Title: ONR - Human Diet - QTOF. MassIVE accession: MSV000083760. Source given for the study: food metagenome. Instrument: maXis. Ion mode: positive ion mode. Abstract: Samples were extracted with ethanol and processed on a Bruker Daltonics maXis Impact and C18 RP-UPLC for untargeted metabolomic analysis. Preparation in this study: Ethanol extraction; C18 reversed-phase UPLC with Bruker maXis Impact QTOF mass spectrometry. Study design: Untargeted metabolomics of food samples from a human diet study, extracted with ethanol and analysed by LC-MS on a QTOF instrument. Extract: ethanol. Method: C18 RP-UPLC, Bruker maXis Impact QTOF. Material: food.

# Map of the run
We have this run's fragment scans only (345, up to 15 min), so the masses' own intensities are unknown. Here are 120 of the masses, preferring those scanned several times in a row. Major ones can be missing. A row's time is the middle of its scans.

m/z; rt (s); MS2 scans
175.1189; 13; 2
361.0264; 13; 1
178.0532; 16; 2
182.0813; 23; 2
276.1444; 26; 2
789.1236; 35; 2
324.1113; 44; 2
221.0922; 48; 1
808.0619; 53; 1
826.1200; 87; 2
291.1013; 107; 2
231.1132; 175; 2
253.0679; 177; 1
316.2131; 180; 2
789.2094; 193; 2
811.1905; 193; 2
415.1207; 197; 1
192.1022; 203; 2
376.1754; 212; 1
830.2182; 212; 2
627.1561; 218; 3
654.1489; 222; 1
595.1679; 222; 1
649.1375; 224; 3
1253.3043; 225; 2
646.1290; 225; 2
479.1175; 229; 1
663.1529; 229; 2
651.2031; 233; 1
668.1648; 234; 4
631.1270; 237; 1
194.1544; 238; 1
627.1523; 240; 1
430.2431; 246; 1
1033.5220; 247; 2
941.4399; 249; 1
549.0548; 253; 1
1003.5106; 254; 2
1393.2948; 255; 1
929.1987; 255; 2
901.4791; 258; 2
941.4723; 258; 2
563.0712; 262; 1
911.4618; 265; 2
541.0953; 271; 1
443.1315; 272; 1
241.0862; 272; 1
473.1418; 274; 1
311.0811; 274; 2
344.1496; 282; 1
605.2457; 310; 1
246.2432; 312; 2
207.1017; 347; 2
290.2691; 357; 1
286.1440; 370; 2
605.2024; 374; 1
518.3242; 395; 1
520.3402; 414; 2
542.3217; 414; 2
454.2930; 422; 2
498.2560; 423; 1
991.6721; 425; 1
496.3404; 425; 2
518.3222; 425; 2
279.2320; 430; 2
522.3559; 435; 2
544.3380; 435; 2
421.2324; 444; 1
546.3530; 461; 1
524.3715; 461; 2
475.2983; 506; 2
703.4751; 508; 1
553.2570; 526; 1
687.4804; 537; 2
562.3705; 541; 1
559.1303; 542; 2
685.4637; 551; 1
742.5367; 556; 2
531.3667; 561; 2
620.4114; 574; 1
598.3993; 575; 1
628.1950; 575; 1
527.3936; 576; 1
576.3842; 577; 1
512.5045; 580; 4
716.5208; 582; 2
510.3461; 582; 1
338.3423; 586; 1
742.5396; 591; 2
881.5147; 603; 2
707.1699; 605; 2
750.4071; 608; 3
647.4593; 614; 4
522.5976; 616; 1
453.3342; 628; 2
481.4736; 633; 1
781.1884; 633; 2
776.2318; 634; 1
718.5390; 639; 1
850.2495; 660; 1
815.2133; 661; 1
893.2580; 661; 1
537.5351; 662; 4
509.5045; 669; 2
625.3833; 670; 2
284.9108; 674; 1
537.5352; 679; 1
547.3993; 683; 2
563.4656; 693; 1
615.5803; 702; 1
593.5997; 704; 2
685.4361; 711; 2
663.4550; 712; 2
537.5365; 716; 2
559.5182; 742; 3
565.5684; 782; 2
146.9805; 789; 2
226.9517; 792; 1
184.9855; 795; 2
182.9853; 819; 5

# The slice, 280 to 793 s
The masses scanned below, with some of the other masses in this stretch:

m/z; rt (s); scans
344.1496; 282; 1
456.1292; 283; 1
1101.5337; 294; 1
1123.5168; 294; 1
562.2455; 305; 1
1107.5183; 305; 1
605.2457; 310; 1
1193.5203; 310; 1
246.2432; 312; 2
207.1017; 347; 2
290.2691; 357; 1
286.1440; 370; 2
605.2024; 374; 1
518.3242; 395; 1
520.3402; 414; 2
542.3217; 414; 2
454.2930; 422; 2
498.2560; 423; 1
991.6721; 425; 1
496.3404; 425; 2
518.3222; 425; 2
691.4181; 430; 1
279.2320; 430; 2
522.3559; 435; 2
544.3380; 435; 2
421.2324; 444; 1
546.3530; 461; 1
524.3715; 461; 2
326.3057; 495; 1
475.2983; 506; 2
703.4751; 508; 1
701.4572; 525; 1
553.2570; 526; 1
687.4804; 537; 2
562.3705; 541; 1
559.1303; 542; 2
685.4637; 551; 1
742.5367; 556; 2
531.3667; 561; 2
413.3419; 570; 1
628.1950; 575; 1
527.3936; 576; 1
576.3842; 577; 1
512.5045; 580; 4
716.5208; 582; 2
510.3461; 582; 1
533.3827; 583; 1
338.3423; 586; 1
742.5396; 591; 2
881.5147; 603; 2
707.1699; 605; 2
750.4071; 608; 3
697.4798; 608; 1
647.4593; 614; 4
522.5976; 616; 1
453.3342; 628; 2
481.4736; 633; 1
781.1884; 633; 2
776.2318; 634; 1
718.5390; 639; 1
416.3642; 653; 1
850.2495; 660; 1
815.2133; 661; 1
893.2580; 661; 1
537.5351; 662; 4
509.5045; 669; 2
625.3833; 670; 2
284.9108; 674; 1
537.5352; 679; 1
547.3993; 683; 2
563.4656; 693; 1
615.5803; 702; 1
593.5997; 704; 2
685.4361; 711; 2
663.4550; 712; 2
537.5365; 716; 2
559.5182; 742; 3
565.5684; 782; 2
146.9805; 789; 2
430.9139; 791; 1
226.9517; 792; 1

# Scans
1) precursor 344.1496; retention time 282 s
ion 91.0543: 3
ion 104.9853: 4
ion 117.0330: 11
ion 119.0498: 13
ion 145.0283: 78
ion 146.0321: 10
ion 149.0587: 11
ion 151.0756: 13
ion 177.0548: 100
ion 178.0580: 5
Neutral formula C19H21NO5 ([M+H]+); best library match n-feruloyl-3-methoxytyramine, SMILES N(CCc1ccc(O)c(OC)c1)=C(O)C=Cc1ccc(O)c(OC)c1. Regioisomers cannot be ruled out by MS2.
Peak formulas, by exact mass:
  117.0330 C8H5O+
  119.0498 C8H7O+
  145.0283 C9H5O2+
  151.0756 C9H11O2+
  177.0548 C10H9O3+

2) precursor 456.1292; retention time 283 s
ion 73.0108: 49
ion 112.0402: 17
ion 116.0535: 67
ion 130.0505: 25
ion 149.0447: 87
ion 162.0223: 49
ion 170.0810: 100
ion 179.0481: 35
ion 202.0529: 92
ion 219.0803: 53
Tentative composition C16H30N3O6S3+. Estimated probability 0.69.
Peak formulas, by exact mass:
  73.0108 C3H5S+
  112.0402 C5H6NO2+
  116.0535 C5H10NS+
  130.0505 C5H8NO3+
  162.0223 C5H8NO3S+
  170.0810 C8H12NO3+

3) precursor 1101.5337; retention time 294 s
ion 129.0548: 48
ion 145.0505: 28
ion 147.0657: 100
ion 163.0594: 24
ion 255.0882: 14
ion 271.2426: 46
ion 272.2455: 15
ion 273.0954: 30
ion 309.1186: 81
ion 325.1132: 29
C50H85O26+; most likely C50H84O26 as [M+H]+. No structure assigned. Estimated probability 0.98.
Peak formulas, by exact mass:
  129.0548 C6H9O3+
  145.0505 C6H9O4+
  147.0657 C6H11O4+
  163.0594 C6H11O5+
  271.2426 C20H31+
  309.1186 C12H21O9+
  325.1132 C12H21O10+
Candidates for C50H84O26 [M+H]+, with the chance of each:
  20% C=CC(C)(CCC=C(C)CCC=C(C)CCC=C(C)COC1OC(COC2OC(C)C(O)C(O)C2O)C(O)C(O)C1OC1OC(CO)C(O)C(O)C1O)OC1OC(CO)C(O)C(O)C1OC1OC(CO)C(O)C(O)C1O
  17% Capsianoside III, C=CC(C)(CCC=C(C)CCC=C(C)CCC=C(C)COC1OC(CO)C(O)C(O)C1OC1OC(COC2OC(C)C(O)C(O)C2O)C(O)C(O)C1O)OC1OC(CO)C(O)C(O)C1OC1OC(CO)C(O)C(O)C1O
  5% C=CC(C)(CCC=C(C)CCC=C(C)CCC=C(C)COC1OC(COC2OC(C)C(O)C(O)C2O)C(O)C(O)C1OC1OC(CO)C(O)C(O)C1O)OC1OC(CO)C(OC2OC(CO)C(O)C(O)C2O)C(O)C1O
  4% C=CC(C)(CCC=C(C)CCC=C(C)C(O)CC=C(C)COC1OC(COC2OC(C)C(O)C(O)C2O)C(OC2OC(C)C(O)C(O)C2O)C(O)C1O)OC1OC(CO)C(O)C(O)C1OC1OC(CO)C(O)C(O)C1O
  54% not listed

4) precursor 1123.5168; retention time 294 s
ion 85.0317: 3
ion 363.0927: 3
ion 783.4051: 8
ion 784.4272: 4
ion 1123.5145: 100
Appears at about the same time as scan 3, and the two masses fit one molecule, C50H84O26, as [M+H]+ there and [M+Na]+ here. The ion is then C50H84NaO26+.

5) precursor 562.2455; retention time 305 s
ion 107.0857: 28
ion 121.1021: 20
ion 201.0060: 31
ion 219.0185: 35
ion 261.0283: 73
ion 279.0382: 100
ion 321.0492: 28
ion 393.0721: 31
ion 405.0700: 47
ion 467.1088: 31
Small ions: 107.0857 C8H11+. Formula: undetermined. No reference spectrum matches.

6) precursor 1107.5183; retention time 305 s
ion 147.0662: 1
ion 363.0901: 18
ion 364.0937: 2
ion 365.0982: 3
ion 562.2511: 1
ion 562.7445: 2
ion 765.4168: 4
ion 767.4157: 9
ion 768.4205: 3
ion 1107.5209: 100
Tentatively Capsianoside ii, C=CC(C)(CCC=C(C)CCC=C(C)CCC=C(C)COC1OC(C)C(O)C(OC2OC(COC3OC(C)C(O)C(O)C3O)C(O)C(O)C2O)C1O)OC1OC(CO)C(O)C(O)C1OC1OC(CO)C(O)C(O)C1O or a related isomer (C50H84O25, [M+Na]+).

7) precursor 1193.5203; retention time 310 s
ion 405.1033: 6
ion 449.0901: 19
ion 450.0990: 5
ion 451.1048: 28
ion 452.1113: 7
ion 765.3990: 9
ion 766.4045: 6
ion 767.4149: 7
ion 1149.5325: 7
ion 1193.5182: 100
Tentative composition C53H86NaO28+. Another ion of the same compound would help confirm this.

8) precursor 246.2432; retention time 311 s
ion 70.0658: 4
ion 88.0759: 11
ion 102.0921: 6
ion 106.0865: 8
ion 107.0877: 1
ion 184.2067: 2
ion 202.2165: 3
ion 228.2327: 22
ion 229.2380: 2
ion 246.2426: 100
Composition C14H32NO2+; not identified further. Estimated probability 1.00.
Peak formulas, by exact mass:
  184.2067 C12H26N+ (C2H6O2 lost)
  202.2165 C12H28NO+ (C2H4O lost)
  228.2327 C14H30NO+ (H2O lost)
  246.2426 C14H32NO2+ precursor

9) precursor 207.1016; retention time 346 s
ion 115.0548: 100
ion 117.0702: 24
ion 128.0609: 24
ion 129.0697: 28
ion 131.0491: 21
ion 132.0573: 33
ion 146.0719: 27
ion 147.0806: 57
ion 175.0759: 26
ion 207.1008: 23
Composition C12H15O3+; not identified further. Estimated probability 1.00.
Peak formulas, by exact mass:
  115.0548 C9H7+ (C3H8O3 lost)
  117.0702 C9H9+ (C3H6O3 lost)
  129.0697 C10H9+ (C2H6O3 lost)
  131.0491 C9H7O+ (C3H8O2 lost)
  132.0573 C9H8O+•
  146.0719 C10H10O+•
  147.0806 C10H11O+ (C2H4O2 lost)
  175.0759 C11H11O2+ (CH4O lost)
  207.1008 C12H15O3+ precursor
Candidates for C12H14O3 [M+H]+, with the chance of each:
  7% 1,3-dimethoxy-5,6-dihydronaphthalen-2-ol, COc1cc2c(c(OC)c1O)C=CCC2
  5% 4-[(1E)-buta-1,3-dienyl]-2,6-dimethoxyphenol, C=CC=Cc1cc(OC)c(O)c(OC)c1
  88% not listed

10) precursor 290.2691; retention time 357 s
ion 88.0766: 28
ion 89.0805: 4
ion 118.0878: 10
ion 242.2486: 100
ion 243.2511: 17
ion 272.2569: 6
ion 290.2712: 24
Tentative composition C16H36NO3+. Estimated probability 0.50.
Peak formulas, by exact mass:
  88.0766 C4H10NO+
  242.2486 C15H32NO+ (CH4O2 lost)
  290.2712 C16H36NO3+ precursor
Candidates for C16H36NO3 [M]+, with the chance of each:
  43% dodecyl-hydroxy-bis(2-hydroxyethyl)azanium, CCCCCCCCCCCC[N+](O)(CCO)CCO
  57% not listed

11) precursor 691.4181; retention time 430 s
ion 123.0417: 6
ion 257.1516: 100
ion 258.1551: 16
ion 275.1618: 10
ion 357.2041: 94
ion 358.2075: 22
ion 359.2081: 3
Tentative composition C40H60NaO8+. Estimated probability 0.82.
Peak formulas, by exact mass:
  123.0417 C5H8NaO2+
  257.1516 C15H22NaO2+
  275.1618 C15H24NaO3+
  357.2041 C20H30NaO4+

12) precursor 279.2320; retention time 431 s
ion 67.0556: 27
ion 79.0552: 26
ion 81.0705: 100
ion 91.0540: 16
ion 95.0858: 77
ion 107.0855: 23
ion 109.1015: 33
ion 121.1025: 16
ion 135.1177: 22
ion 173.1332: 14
Likely the lipid FA 18:3 (C18H30O2, [M+H]+). Estimated probability 0.81.
Peak formulas, by exact mass:
  79.0552 C6H7+
  81.0705 C6H9+
  91.0540 C7H7+
  95.0858 C7H11+
  107.0855 C8H11+
  109.1015 C8H13+
  135.1177 C10H15+

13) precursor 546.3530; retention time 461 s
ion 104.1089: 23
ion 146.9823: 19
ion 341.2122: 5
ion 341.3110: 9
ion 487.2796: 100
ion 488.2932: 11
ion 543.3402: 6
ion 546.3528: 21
Likely the lipid LPC 18:0 (C26H54NO7P, [M+Na]+). A better scan would help confirm this. Estimated probability 0.73.
Peak formulas, by exact mass:
  146.9823 C2H5NaO4P+
  487.2796 C23H45NaO7P+ (C3H9N lost)
  546.3528 C26H54NNaO7P+ precursor

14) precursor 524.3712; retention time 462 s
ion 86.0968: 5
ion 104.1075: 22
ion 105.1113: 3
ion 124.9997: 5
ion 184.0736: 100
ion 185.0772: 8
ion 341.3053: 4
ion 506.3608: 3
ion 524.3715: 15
Appears at about the same time as scan 13, and together they fit one molecule, C26H54NO7P, as [M+Na]+ there and [M+H]+ here. Level 3: LPC 18:0 | C26H54NO7P | [M+H]+. Branching and the place of the chain on the backbone are not determined.
Peak formulas, by exact mass:
  86.0968 C5H12N+
  104.1075 C5H14NO+
  124.9997 C2H6O4P+
  184.0736 C5H15NO4P+
  524.3715 C26H55NO7P+ precursor

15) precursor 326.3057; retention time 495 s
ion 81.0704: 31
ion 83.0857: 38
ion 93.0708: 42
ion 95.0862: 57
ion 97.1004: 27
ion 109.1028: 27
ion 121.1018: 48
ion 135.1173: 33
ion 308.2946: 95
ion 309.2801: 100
A weak lead: NAE 18:1, C20H39NO2, [M+H]+. Estimated probability 0.52.
Peak formulas, by exact mass:
  81.0704 C6H9+
  83.0857 C6H11+
  93.0708 C7H9+
  95.0862 C7H11+
  97.1004 C7H13+
  121.1018 C9H13+
  135.1173 C10H15+
  308.2946 C20H38NO+ (H2O lost)
  309.2801 C20H37O2+ (NH3 lost)

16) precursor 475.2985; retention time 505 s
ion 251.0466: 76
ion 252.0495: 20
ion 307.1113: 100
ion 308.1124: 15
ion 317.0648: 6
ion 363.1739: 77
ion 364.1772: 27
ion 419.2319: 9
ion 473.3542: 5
C28H44O4P+; most likely C28H43O4P as [M+H]+. No structure assigned.

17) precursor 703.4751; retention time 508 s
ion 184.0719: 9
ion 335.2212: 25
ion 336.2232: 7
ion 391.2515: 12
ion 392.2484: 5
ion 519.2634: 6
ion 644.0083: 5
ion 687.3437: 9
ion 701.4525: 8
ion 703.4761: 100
Tentative composition C37H69NO9P+. What was isolated is the M+1 isotope of that ion.

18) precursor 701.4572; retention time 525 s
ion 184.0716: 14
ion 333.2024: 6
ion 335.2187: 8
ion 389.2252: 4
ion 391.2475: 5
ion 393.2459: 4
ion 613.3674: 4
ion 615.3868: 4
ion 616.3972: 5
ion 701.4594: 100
Tentative composition C35H68NNaO9P+. What was isolated is the M+1 isotope of that ion. Estimated probability 0.70.

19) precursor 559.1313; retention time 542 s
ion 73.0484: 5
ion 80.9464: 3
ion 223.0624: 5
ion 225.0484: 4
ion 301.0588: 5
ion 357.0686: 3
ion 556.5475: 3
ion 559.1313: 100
Reads as siloxane background ion. A better scan would help confirm this. Estimated probability 0.93.

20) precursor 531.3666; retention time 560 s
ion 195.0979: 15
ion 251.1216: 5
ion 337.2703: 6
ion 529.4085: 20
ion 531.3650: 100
Tentative composition C30H52NaO6+. A better scan would help confirm this.

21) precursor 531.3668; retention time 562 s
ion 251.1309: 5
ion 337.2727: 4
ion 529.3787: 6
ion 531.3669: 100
Composition C30H52NaO6+; not identified further. A better scan would help confirm this.

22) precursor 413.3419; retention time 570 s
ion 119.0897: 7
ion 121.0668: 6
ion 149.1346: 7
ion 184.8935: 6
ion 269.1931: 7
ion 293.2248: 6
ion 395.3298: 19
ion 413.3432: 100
C28H45O2+; most likely C28H44O2 as [M+H]+. No structure assigned.

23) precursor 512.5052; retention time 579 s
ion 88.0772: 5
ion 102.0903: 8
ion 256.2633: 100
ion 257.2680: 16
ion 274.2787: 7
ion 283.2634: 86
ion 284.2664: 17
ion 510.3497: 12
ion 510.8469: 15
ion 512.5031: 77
Composition C32H66NO3+; not identified further. A better scan would help confirm this. Estimated probability 0.95.
Peak formulas, by exact mass:
  256.2633 C16H34NO+
  283.2634 C18H35O2+
  512.5031 C32H66NO3+ precursor

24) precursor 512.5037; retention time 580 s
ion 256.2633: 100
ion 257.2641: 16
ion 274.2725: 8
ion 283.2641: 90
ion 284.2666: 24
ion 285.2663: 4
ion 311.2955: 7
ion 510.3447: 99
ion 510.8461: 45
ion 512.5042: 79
Composition C32H66NO3+; not identified further. A better scan would help confirm this. Estimated probability 0.97.
Peak formulas, by exact mass:
  256.2633 C16H34NO+
  283.2641 C18H35O2+
  311.2955 C20H39O2+
  512.5042 C32H66NO3+ precursor

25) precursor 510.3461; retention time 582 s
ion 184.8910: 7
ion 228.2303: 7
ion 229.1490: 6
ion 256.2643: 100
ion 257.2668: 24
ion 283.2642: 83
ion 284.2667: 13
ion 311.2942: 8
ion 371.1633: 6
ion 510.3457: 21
Ranked ion formulas (unconfirmed): C25H52NO7S+, score 0.27. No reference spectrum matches.

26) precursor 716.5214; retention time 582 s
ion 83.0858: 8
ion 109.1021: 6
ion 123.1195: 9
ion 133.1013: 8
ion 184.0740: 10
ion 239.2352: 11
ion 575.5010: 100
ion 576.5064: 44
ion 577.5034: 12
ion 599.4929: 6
Composition C39H75NO8P+; not identified further.

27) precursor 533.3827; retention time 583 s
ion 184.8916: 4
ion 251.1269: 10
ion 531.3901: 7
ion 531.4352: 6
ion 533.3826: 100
Tentative composition C32H53O6+. A better scan would help confirm this.

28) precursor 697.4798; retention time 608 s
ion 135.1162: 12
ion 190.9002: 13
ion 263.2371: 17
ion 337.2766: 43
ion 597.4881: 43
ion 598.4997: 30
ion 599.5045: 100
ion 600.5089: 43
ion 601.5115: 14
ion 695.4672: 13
A weak lead: PA 36:4, C39H69O8P, [M+H]+.

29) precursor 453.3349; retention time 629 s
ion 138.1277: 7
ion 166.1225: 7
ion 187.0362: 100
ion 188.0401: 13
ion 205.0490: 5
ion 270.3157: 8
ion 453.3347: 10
Tentative composition C28H46NaO3+. Another ion of the same compound would help confirm this. Estimated probability 0.68.
Peak formulas, by exact mass:
  187.0362 C9H8NaO3+
  453.3347 C28H46NaO3+ precursor

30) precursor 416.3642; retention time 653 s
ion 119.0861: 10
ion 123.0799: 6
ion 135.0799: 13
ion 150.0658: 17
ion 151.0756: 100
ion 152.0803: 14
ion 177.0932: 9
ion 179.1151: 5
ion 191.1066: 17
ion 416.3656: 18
Small ions: 151.0756 C9H11O2+, 119.0861 C9H11+. Formula: undetermined. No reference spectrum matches.

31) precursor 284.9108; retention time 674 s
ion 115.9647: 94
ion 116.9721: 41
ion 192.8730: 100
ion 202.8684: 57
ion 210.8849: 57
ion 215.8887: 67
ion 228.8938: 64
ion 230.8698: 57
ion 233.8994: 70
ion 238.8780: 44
Reads as inorganic or metal-containing ion. Estimated probability 0.80.

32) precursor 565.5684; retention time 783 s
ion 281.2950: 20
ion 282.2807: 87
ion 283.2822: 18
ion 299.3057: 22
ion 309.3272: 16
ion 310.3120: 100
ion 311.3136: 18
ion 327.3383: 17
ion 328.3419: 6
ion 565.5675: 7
Tentatively N-[2-(hexadecanoylamino)ethyl]octadecanamide, CCCCCCCCCCCCCCCCCC(=O)NCCNC(=O)CCCCCCCCCCCCCCC or a related isomer (C36H72N2O2, [M+H]+). Estimated probability 0.52.
Peak formulas, by exact mass:
  281.2950 C18H37N2+
  299.3057 C18H39N2O+
  309.3272 C20H41N2+
  310.3120 C20H40NO+
  327.3383 C20H43N2O+
  565.5675 C36H73N2O2+ precursor
Candidates for C36H72N2O2 [M+H]+, with the chance of each:
  43% N-[2-(hexadecanoylamino)ethyl]octadecanamide, CCCCCCCCCCCCCCCCCC(=O)NCCNC(=O)CCCCCCCCCCCCCCC
  57% not listed

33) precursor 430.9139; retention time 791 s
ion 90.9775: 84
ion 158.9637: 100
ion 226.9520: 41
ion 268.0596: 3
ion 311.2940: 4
Reads as salt cluster ion. Estimated probability 0.84.

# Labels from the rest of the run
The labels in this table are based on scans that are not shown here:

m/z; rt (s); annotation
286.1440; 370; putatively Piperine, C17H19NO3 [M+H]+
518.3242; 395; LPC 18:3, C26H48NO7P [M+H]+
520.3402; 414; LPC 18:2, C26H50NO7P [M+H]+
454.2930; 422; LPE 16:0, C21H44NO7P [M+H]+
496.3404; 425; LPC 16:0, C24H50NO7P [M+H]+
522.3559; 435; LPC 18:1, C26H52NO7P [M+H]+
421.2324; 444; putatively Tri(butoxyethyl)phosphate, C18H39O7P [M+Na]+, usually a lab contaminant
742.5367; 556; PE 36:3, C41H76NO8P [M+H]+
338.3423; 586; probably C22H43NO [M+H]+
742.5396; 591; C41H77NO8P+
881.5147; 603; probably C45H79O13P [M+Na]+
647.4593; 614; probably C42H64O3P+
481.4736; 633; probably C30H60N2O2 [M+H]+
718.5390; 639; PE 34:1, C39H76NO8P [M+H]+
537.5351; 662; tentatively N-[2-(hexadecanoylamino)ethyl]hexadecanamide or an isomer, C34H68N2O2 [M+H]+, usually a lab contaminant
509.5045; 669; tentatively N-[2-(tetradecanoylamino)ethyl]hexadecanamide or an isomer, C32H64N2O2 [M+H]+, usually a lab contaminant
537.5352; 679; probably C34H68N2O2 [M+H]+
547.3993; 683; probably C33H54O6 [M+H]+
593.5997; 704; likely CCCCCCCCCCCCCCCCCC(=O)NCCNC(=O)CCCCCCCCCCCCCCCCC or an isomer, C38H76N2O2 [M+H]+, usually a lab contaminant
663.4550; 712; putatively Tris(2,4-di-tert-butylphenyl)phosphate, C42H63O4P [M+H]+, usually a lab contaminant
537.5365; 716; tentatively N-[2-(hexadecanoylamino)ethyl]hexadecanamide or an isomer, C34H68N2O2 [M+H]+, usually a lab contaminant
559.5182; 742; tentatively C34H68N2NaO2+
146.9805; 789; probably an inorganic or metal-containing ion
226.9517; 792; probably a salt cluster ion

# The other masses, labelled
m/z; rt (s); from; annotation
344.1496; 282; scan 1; putatively n-feruloyl-3-methoxytyramine, C19H21NO5 [M+H]+
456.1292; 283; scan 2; tentatively C16H30N3O6S3+
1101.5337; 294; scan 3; probably C50H84O26 [M+H]+
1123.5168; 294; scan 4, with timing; probably [M+Na]+ of the molecule that gives 1101.5337 (C50H84O26)
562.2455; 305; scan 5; unassigned
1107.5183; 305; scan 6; tentatively Capsianoside ii or an isomer, C50H84O25 [M+Na]+
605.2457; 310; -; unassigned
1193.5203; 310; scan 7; tentatively C53H86NaO28+
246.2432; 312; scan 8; C14H32NO2+
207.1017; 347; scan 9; C12H15O3+
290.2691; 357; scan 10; tentatively C16H36NO3+
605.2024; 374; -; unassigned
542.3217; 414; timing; probably [M+Na]+ of the molecule that gives 520.3402 (LPC 18:2)
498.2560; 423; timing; probably [M+2Na-H]+ of the molecule that gives 454.2930 (LPE 16:0)
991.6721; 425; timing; probably [2M+H]+ of the molecule that gives 496.3404 (LPC 16:0)
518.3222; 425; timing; probably [M+Na]+ of the molecule that gives 496.3404 (LPC 16:0)
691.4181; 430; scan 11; tentatively C40H60NaO8+
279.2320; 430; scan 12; likely FA 18:3, C18H30O2 [M+H]+
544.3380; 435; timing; probably [M+Na]+ of the molecule that gives 522.3559 (LPC 18:1)
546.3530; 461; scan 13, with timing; probably [M+Na]+ of the molecule that gives 524.3715 (LPC 18:0)
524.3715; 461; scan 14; LPC 18:0, C26H54NO7P [M+H]+
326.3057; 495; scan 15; tentatively NAE 18:1, C20H39NO2 [M+H]+
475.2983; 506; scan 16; probably C28H43O4P [M+H]+
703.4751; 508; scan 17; perhaps an isotope peak of C37H69NO9P+
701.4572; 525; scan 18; perhaps an isotope peak of C35H68NNaO9P+
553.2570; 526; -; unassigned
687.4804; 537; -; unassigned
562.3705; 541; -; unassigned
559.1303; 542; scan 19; probably a siloxane background ion
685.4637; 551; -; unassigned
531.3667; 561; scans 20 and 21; tentatively C30H52NaO6+
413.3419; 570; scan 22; probably C28H44O2 [M+H]+
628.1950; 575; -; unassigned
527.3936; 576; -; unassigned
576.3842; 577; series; likely an ethoxylated polymer, one of a series with steps of C2H4O
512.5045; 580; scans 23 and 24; probably C32H66NO3+
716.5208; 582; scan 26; probably C39H75NO8P+
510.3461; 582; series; likely an ethoxylated polymer, one of a series with steps of C2H4O
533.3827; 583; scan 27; tentatively C32H53O6+
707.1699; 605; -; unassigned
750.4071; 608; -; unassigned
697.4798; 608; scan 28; tentatively PA 36:4, C39H69O8P [M+H]+
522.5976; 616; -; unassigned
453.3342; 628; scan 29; tentatively C28H46NaO3+
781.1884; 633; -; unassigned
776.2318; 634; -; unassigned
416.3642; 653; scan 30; unassigned
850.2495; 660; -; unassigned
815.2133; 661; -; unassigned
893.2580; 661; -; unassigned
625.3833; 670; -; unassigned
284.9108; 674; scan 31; probably an inorganic or metal-containing ion
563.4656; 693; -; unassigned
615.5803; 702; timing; probably [M+Na]+ of the molecule that gives 593.5997 (C38H76N2O2), usually a lab contaminant
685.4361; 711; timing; probably [M+Na]+ of the molecule that gives 663.4550 (putatively Tris(2,4-di-tert-butylphenyl)phosphate), usually a lab contaminant
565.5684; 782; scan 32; tentatively N-[2-(hexadecanoylamino)ethyl]octadecanamide or an isomer, C36H72N2O2 [M+H]+, usually a lab contaminant
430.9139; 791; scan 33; probably a salt cluster ion

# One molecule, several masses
- At 294 s, 2 masses probably come from one molecule, C50H84O26: 1101.5337 [M+H]+ and 1123.5168 [M+Na]+.
- At 414 s, 2 masses probably come from one molecule, LPC 18:2 (C26H50NO7P): 520.3402 [M+H]+ and 542.3217 [M+Na]+.
- At 422 s, 2 masses probably come from one molecule, LPE 16:0 (C21H44NO7P): 454.2930 [M+H]+ and 498.2560 [M+2Na-H]+.
- At 425 s, 3 masses probably come from one molecule, LPC 16:0 (C24H50NO7P): 496.3404 [M+H]+, 518.3222 [M+Na]+ and 991.6721 [2M+H]+.
- At 435 s, 2 masses probably come from one molecule, LPC 18:1 (C26H52NO7P): 522.3559 [M+H]+ and 544.3380 [M+Na]+.
- At 461 s, 2 masses probably come from one molecule, LPC 18:0 (C26H54NO7P): 524.3715 [M+H]+ and 546.3530 [M+Na]+.
- At 704 s, 2 masses probably come from one molecule, likely CCCCCCCCCCCCCCCCCC(=O)NCCNC(=O)CCCCCCCCCCCCCCCCC or an isomer (C38H76N2O2), usually a lab contaminant: 593.5997 [M+H]+ and 615.5803 [M+Na]+.
- At 712 s, 2 masses probably come from one molecule, putatively Tris(2,4-di-tert-butylphenyl)phosphate (C42H63O4P), usually a lab contaminant: 663.4550 [M+H]+ and 685.4361 [M+Na]+.